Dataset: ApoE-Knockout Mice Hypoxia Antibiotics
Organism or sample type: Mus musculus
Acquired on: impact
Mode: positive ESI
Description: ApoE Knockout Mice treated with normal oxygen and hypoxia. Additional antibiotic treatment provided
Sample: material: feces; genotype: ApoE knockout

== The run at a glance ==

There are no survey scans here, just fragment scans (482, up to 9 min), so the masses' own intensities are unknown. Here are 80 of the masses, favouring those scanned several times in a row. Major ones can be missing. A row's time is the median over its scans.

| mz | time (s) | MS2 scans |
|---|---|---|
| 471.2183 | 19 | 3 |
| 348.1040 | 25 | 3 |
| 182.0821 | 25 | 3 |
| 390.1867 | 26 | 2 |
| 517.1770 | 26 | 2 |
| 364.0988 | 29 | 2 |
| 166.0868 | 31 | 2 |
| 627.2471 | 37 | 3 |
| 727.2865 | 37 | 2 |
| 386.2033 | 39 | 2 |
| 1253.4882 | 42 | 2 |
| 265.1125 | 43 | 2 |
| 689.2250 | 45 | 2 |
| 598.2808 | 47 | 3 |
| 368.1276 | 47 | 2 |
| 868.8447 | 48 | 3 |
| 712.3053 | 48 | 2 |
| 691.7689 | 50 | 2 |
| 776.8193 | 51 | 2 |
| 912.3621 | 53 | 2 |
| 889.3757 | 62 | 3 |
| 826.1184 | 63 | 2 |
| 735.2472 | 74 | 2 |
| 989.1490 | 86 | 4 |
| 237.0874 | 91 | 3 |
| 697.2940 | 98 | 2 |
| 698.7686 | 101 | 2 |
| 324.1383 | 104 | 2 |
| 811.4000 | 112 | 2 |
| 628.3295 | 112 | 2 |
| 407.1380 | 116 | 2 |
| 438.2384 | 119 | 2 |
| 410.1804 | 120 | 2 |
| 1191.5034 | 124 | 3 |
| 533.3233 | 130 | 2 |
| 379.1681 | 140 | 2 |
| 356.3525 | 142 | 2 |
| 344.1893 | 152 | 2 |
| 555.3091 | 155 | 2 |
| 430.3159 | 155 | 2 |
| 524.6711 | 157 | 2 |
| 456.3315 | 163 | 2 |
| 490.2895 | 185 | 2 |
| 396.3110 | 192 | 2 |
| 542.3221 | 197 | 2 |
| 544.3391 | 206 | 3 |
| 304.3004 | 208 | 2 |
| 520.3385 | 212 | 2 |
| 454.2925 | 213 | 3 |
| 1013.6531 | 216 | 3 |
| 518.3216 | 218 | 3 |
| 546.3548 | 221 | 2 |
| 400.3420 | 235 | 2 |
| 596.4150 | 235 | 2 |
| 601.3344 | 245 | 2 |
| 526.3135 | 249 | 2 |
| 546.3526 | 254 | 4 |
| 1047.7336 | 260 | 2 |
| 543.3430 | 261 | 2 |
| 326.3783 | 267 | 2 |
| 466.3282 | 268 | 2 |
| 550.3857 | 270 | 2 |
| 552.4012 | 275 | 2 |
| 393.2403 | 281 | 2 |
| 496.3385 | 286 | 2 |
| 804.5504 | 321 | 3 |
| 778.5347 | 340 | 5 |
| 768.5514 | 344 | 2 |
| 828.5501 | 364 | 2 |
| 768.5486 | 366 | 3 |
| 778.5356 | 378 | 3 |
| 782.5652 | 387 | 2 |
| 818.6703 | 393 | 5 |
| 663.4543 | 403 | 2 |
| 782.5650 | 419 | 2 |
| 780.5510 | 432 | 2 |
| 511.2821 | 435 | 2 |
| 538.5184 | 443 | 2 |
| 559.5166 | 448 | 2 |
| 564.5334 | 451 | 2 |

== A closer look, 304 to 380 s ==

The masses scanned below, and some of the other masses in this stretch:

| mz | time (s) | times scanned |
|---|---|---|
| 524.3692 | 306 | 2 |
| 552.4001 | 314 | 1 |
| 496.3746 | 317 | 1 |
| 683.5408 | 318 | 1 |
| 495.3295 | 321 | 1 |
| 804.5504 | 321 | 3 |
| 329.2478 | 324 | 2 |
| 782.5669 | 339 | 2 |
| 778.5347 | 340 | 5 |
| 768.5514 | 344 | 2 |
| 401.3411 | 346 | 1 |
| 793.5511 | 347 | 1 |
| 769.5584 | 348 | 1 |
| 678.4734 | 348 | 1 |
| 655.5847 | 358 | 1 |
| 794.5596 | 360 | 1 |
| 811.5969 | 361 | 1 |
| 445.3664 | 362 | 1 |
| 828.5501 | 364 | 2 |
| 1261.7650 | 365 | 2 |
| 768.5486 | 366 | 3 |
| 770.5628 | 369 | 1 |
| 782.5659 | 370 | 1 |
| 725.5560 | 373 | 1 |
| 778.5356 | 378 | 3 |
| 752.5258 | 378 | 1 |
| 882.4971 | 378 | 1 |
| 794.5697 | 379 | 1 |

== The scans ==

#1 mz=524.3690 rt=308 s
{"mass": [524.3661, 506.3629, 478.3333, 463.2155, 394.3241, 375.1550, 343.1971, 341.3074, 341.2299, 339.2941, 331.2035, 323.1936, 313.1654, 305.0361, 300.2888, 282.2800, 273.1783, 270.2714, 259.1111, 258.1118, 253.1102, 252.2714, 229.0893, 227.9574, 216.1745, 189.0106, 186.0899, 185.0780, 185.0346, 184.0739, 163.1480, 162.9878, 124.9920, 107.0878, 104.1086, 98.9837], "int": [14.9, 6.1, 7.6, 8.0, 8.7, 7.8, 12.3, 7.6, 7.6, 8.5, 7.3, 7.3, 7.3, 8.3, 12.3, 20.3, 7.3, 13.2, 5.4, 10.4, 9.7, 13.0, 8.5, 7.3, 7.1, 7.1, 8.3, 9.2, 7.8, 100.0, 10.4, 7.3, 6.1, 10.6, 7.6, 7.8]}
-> Ion formula probably C26H55NO7P+. Confidence 0.84. Likely class: Glycerophospholipids.
Assigned peaks: m/z 98.9837 H4O4P+ | m/z 104.1086 C5H14NO+ | m/z 163.1480 C12H19+ | m/z 185.0346 C8H10O3P+ | m/z 216.1745 C15H22N+ | m/z 282.2800 C18H36NO+ | m/z 300.2888 C18H38NO2+ | m/z 478.3333 C24H49NO6P+ loss of C2H6O | m/z 506.3629 C26H53NO6P+ loss of H2O | m/z 524.3661 C26H55NO7P+ (precursor)

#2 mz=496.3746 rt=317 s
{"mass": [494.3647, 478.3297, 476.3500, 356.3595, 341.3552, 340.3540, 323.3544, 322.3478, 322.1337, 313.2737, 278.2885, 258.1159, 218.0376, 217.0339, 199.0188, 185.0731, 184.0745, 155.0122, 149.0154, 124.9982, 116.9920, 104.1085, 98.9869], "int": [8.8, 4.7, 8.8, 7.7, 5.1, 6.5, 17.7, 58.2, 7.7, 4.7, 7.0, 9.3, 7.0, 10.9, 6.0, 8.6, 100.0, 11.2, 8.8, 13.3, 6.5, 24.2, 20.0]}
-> Ion formula probably C25H55NO6P+. Confidence 0.65. Likely class: Glycerophospholipids.
Chance of each structure for C25H54NO6P [M+H]+: 1-O-hexadecyl-2-C-methyl-3-phosphatidylcholine, CCCCCCCCCCCCCCCCOCC(C)(O)COP(=O)([O-])OCC[N+](C)(C)C (0.09) | none of these (0.91)
Assigned peaks: m/z 104.1085 C5H14NO+ | m/z 124.9982 C2H6O4P+ | m/z 313.2737 C19H37O3+ | m/z 322.3478 C22H44N+ | m/z 340.3540 C22H46NO+

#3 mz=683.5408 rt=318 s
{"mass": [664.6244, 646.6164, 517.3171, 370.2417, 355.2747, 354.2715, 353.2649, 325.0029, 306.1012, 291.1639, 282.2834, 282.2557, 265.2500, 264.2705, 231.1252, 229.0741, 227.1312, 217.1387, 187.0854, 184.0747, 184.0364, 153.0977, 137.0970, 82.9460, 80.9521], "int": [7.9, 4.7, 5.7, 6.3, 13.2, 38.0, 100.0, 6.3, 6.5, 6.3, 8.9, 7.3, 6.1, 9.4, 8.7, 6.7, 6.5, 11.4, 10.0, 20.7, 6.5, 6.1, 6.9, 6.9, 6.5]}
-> The ion is C38H76NaO8+. A better scan would help confirm this. Confidence 0.93.
Assigned peaks: m/z 137.0970 C9H13O+

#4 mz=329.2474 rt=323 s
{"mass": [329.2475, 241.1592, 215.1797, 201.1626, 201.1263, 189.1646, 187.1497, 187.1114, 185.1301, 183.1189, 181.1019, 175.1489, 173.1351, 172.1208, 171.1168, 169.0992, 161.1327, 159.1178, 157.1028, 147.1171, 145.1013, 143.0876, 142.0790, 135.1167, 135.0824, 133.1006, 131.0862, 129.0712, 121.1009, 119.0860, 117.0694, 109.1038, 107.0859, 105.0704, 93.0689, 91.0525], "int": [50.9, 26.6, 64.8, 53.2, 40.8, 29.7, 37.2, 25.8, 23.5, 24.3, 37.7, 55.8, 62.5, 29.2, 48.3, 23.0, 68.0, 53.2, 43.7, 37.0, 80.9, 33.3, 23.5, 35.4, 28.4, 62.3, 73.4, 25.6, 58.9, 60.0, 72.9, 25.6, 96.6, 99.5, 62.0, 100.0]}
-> The ion is C22H33O2+. Confidence 1.00.
Assigned peaks: m/z 93.0689 C7H9+ | m/z 105.0704 C8H9+ | m/z 107.0859 C8H11+ | m/z 117.0694 C9H9+ | m/z 119.0860 C9H11+ | m/z 121.1009 C9H13+ | m/z 129.0712 C10H9+ | m/z 131.0862 C10H11+ | m/z 133.1006 C10H13+ | m/z 135.1167 C10H15+ | m/z 145.1013 C11H13+ | m/z 147.1171 C11H15+ | m/z 157.1028 C12H13+ | m/z 159.1178 C12H15+ | m/z 161.1327 C12H17+ | m/z 171.1168 C13H15+ | m/z 175.1489 C13H19+ | m/z 187.1114 C13H15O+ | m/z 187.1497 C14H19+ | m/z 189.1646 C14H21+ | m/z 201.1263 C14H17O+ | m/z 201.1626 C15H21+ | m/z 215.1797 C16H23+ | m/z 241.1592 C17H21O+ loss of C5H12O | m/z 329.2475 C22H33O2+ (precursor)

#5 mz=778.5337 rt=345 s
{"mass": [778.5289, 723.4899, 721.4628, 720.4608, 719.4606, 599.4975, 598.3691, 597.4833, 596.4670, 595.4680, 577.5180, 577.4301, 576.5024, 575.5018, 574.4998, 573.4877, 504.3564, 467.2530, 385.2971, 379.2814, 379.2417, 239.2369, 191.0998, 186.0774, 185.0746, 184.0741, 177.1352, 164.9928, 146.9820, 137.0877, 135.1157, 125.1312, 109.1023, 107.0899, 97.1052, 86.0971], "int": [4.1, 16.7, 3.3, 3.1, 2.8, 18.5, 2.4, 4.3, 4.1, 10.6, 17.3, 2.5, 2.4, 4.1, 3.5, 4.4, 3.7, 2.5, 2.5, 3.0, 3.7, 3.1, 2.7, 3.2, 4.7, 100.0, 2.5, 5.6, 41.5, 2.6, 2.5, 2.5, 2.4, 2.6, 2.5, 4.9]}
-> Likely the lipid PC 36:6 (C44H76NO8P, [M+H]+). A better scan would help confirm this. Confidence 0.83.
Assigned peaks: m/z 86.0971 C5H12N+ | m/z 573.4877 C37H65O4+ | m/z 575.5018 C37H67O4+ | m/z 577.5180 C37H69O4+ | m/z 723.4899 C41H72O8P+ loss of C3H5N | m/z 778.5289 C44H77NO8P+ (precursor)

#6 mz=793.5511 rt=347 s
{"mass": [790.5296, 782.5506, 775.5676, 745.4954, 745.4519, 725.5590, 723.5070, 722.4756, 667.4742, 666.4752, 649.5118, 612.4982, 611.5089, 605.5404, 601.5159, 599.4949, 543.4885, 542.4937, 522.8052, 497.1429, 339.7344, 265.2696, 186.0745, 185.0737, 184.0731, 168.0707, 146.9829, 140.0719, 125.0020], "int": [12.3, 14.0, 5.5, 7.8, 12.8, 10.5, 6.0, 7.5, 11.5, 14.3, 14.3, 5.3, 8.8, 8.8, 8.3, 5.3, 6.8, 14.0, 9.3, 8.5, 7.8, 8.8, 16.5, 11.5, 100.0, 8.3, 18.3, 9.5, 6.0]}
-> Ion formula probably C44H78N2O8P+. Confidence 0.56.
Assigned peaks: m/z 140.0719 C7H10NO2+ | m/z 146.9829 C4H4O4P+ | m/z 184.0731 C5H15NO4P+ | m/z 186.0745 C8H12NO4+ | m/z 542.4937 C36H64NO2+ | m/z 722.4756 C40H69NO8P+ loss of C4H9N | m/z 723.5070 C40H72N2O7P+ loss of C4H6O | m/z 745.4954 C42H70N2O7P+

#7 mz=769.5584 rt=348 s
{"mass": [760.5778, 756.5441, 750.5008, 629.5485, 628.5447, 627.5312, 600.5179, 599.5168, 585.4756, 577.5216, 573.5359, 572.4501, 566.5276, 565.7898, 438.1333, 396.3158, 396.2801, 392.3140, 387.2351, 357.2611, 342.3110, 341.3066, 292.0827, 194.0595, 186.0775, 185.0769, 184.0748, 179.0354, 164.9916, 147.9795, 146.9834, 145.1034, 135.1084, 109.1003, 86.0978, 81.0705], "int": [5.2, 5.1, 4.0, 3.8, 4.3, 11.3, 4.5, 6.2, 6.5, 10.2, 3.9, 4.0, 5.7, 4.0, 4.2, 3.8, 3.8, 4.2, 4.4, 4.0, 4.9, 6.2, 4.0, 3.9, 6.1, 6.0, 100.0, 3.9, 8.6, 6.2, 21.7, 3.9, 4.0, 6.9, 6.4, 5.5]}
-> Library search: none. Formula: undetermined. Low-mass fragments fit 86.0978 C5H12N+, 81.0705 C6H9+.

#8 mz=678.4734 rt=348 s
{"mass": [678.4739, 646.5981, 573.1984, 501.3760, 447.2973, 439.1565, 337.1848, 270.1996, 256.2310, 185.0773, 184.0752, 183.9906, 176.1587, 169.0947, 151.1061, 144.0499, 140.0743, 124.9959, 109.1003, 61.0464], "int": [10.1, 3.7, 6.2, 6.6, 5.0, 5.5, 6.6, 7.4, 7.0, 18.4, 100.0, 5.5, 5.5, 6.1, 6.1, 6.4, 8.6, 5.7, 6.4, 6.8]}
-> Likely formula C35H68NO9P ([M+H]+, ion C35H69NO9P+). Confidence 0.73.
Assigned peaks: m/z 109.1003 C8H13+ | m/z 184.0752 C12H10NO+ | m/z 678.4739 C35H69NO9P+ (precursor)

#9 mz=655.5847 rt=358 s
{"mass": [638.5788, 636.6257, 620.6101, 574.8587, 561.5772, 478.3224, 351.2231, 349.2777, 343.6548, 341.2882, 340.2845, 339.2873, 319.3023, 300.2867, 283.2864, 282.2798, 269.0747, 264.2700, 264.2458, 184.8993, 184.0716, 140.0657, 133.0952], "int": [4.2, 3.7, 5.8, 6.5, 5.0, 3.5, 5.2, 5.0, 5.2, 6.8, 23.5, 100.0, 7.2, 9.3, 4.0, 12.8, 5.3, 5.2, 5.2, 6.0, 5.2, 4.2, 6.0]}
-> Ion formula probably C38H80NaO6+. A better scan would help confirm this. Confidence 0.89.
Assigned peaks: m/z 319.3023 C22H39O+

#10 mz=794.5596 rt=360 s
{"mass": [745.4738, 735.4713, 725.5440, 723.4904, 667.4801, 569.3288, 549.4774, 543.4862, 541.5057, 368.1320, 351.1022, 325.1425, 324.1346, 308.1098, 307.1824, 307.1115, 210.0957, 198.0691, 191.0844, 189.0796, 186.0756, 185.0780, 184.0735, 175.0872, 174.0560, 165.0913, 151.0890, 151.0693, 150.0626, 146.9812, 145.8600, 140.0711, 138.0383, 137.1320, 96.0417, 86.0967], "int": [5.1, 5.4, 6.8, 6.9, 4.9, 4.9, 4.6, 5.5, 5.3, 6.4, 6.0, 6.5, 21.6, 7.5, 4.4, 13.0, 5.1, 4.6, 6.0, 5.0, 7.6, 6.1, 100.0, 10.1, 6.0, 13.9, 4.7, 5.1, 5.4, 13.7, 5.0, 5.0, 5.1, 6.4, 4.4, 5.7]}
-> Likely formula C45H80NO8P ([M+H]+, ion C45H81NO8P+). A better scan would help confirm this. Confidence 0.81.
Assigned peaks: m/z 86.0967 C5H12N+ | m/z 137.1320 C10H17+ | m/z 138.0383 C3H8NO5+ | m/z 140.0711 C7H10NO2+ | m/z 165.0913 C10H13O2+ | m/z 174.0560 C10H8NO2+ | m/z 184.0735 C5H15NO4P+ | m/z 324.1346 C16H23NO4P+ | m/z 569.3288 C30H50O8P+ | m/z 667.4801 C42H68O4P+ | m/z 723.4904 C41H72O8P+ loss of C4H9N | m/z 725.5440 C42H78O7P+ loss of C3H3NO

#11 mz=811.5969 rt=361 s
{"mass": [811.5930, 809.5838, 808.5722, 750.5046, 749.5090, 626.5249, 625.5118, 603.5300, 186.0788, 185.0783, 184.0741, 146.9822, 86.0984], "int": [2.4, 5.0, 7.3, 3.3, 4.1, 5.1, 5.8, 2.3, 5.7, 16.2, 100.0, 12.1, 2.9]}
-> Ion formula probably C45H84N2O8P+. Another ion of the same compound would help confirm this. Confidence 0.83.

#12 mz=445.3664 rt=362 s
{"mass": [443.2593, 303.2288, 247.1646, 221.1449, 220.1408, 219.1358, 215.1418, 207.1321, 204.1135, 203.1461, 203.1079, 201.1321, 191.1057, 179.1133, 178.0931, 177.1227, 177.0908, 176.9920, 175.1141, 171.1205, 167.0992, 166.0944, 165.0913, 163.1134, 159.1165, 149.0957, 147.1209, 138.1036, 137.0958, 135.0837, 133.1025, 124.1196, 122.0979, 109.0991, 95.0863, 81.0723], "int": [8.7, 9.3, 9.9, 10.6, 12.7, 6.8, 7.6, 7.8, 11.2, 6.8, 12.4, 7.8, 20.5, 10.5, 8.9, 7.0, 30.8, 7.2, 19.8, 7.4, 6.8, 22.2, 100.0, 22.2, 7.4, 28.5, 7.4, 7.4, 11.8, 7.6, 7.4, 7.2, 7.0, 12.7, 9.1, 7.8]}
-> Ion formula probably C29H49O3+. Confidence 0.89.
Assigned peaks: m/z 95.0863 C7H11+ | m/z 133.1025 C10H13+ | m/z 137.0958 C9H13O+ | m/z 149.0957 C10H13O+ | m/z 159.1165 C12H15+ | m/z 165.0913 C10H13O2+ | m/z 177.0908 C11H13O2+ | m/z 191.1057 C12H15O2+ | m/z 203.1079 C13H15O2+ | m/z 215.1418 C15H19O+ | m/z 219.1358 C14H19O2+ | m/z 303.2288 C20H31O2+

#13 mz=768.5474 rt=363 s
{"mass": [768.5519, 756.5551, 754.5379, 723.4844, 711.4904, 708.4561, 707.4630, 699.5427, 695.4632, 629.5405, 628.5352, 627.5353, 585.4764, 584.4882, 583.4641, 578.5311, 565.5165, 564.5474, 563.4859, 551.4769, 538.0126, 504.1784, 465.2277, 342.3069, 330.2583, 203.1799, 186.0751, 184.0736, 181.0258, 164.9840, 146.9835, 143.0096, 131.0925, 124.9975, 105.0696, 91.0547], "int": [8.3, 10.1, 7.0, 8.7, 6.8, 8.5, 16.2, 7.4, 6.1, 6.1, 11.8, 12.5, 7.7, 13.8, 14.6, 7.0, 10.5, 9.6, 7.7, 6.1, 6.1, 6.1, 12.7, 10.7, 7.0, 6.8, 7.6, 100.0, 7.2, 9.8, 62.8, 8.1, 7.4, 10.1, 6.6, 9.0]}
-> Ion formula probably C43H79NO8P+. Confidence 0.74.
Assigned peaks: m/z 91.0547 C7H7+ | m/z 105.0696 C8H9+ | m/z 143.0096 C2H8O5P+ | m/z 146.9835 C4H4O4P+ | m/z 181.0258 C5H10O5P+ | m/z 184.0736 C5H15NO4P+ | m/z 186.0751 C8H12NO4+ | m/z 203.1799 C15H23+ | m/z 564.5474 C40H70N+ | m/z 583.4641 C31H68O7P+ | m/z 627.5353 C41H71O4+ | m/z 695.4632 C39H68O8P+ loss of C4H11N | m/z 711.4904 C40H72O8P+ loss of C3H7N | m/z 754.5379 C42H77NO8P+ loss of CH2 | m/z 768.5519 C43H79NO8P+ (precursor)

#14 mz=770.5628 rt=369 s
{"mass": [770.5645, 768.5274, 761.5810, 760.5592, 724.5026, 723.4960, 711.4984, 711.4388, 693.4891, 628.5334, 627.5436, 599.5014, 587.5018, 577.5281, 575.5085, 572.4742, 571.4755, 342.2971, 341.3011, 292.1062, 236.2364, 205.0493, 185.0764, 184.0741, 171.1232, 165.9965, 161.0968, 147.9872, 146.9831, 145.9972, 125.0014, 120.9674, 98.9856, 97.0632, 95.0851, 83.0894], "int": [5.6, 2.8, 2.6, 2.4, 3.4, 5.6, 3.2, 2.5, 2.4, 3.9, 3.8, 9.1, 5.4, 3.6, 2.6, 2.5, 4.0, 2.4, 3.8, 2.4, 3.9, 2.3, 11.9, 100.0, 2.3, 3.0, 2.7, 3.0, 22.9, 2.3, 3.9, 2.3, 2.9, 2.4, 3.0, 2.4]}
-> Likely formula C43H80NO8P ([M+H]+, ion C43H81NO8P+). Confidence 0.76.
Assigned peaks: m/z 146.9831 C4H4O4P+ | m/z 571.4755 C37H63O4+ | m/z 587.5018 C38H67O4+ | m/z 599.5014 C39H67O4+ | m/z 770.5645 C43H81NO8P+ (precursor)

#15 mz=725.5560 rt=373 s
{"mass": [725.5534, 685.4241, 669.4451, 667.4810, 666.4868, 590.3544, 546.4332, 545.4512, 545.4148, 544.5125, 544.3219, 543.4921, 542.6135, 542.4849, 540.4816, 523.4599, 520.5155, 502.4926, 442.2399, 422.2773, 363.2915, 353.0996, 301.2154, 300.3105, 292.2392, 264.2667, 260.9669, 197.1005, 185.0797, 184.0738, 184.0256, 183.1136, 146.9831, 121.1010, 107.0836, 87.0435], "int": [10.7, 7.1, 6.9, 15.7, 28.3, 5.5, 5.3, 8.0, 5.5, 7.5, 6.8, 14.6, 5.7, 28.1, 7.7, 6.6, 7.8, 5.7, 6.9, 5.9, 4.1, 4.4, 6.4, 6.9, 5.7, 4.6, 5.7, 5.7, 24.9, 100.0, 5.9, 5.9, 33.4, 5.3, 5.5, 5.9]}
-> A weak lead: SM 36:4;O2, C41H77N2O6P, [M+H]+. Confidence 0.58.
Assigned peaks: m/z 87.0435 C4H7O2+ | m/z 121.1010 C9H13+ | m/z 146.9831 C4H4O4P+ | m/z 264.2667 C18H34N+ | m/z 301.2154 C20H29O2+ | m/z 666.4868 C38H69NO6P+ loss of C3H9N | m/z 667.4810 C37H68N2O6P+ loss of C4H10 | m/z 725.5534 C41H78N2O6P+ (precursor)

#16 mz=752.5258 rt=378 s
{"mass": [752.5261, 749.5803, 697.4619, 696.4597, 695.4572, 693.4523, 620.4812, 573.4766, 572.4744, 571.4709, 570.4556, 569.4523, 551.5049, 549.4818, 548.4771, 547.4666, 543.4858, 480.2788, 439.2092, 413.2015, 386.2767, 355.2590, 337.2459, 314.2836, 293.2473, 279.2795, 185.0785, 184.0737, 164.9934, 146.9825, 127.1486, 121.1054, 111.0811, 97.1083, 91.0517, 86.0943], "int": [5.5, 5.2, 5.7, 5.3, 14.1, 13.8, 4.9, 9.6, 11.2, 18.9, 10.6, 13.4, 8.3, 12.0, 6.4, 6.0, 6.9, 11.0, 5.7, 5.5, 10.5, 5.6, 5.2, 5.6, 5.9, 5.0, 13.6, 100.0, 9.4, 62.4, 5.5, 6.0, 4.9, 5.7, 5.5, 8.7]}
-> Likely the lipid PC 34:5 (C42H74NO8P, [M+H]+). A better scan would help confirm this. Confidence 0.72.
Assigned peaks: m/z 111.0811 C7H11O+ | m/z 127.1486 C9H19+ | m/z 146.9825 C4H4O4P+ | m/z 164.9934 C4H6O5P+ | m/z 184.0737 C5H15NO4P+ | m/z 293.2473 C19H33O2+ | m/z 314.2836 C22H36N+ | m/z 355.2590 C17H40O5P+ | m/z 551.5049 C35H67O4+ | m/z 571.4709 C37H63O4+ | m/z 572.4744 C33H67NO4P+ | m/z 620.4812 C37H67NO4P+ | m/z 693.4523 C39H66O8P+ loss of C3H9N | m/z 695.4572 C39H68O8P+ loss of C3H7N | m/z 752.5261 C42H75NO8P+ (precursor)

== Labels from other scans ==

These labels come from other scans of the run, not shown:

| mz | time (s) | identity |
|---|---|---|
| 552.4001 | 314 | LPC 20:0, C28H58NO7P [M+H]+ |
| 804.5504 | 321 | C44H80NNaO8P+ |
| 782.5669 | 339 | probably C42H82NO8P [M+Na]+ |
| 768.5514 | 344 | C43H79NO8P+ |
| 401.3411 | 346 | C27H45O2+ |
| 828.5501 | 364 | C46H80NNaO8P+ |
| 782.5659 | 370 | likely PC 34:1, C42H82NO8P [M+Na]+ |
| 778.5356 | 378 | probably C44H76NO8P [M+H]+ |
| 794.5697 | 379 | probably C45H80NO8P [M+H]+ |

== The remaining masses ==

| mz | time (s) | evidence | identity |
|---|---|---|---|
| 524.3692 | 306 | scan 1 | tentatively C26H55NO7P+ |
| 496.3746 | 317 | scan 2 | tentatively C25H55NO6P+ |
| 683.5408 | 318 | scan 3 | probably C38H76NaO8+ |
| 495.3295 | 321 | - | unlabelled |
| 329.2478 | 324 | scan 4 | C22H33O2+ |
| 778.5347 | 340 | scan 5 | likely PC 36:6, C44H76NO8P [M+H]+ |
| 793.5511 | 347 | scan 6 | tentatively C44H78N2O8P+ |
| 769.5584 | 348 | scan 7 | unlabelled |
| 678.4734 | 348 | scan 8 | probably C35H68NO9P [M+H]+ |
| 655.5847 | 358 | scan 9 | tentatively C38H80NaO6+ |
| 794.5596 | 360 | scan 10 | probably C45H80NO8P [M+H]+ |
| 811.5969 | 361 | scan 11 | tentatively C45H84N2O8P+ |
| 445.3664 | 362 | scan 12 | tentatively C29H49O3+ |
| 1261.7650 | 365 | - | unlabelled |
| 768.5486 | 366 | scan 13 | tentatively C43H79NO8P+ |
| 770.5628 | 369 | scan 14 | probably C43H80NO8P [M+H]+ |
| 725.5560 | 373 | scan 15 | tentatively SM 36:4;O2, C41H77N2O6P [M+H]+ |
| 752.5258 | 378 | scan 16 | likely PC 34:5, C42H74NO8P [M+H]+ |
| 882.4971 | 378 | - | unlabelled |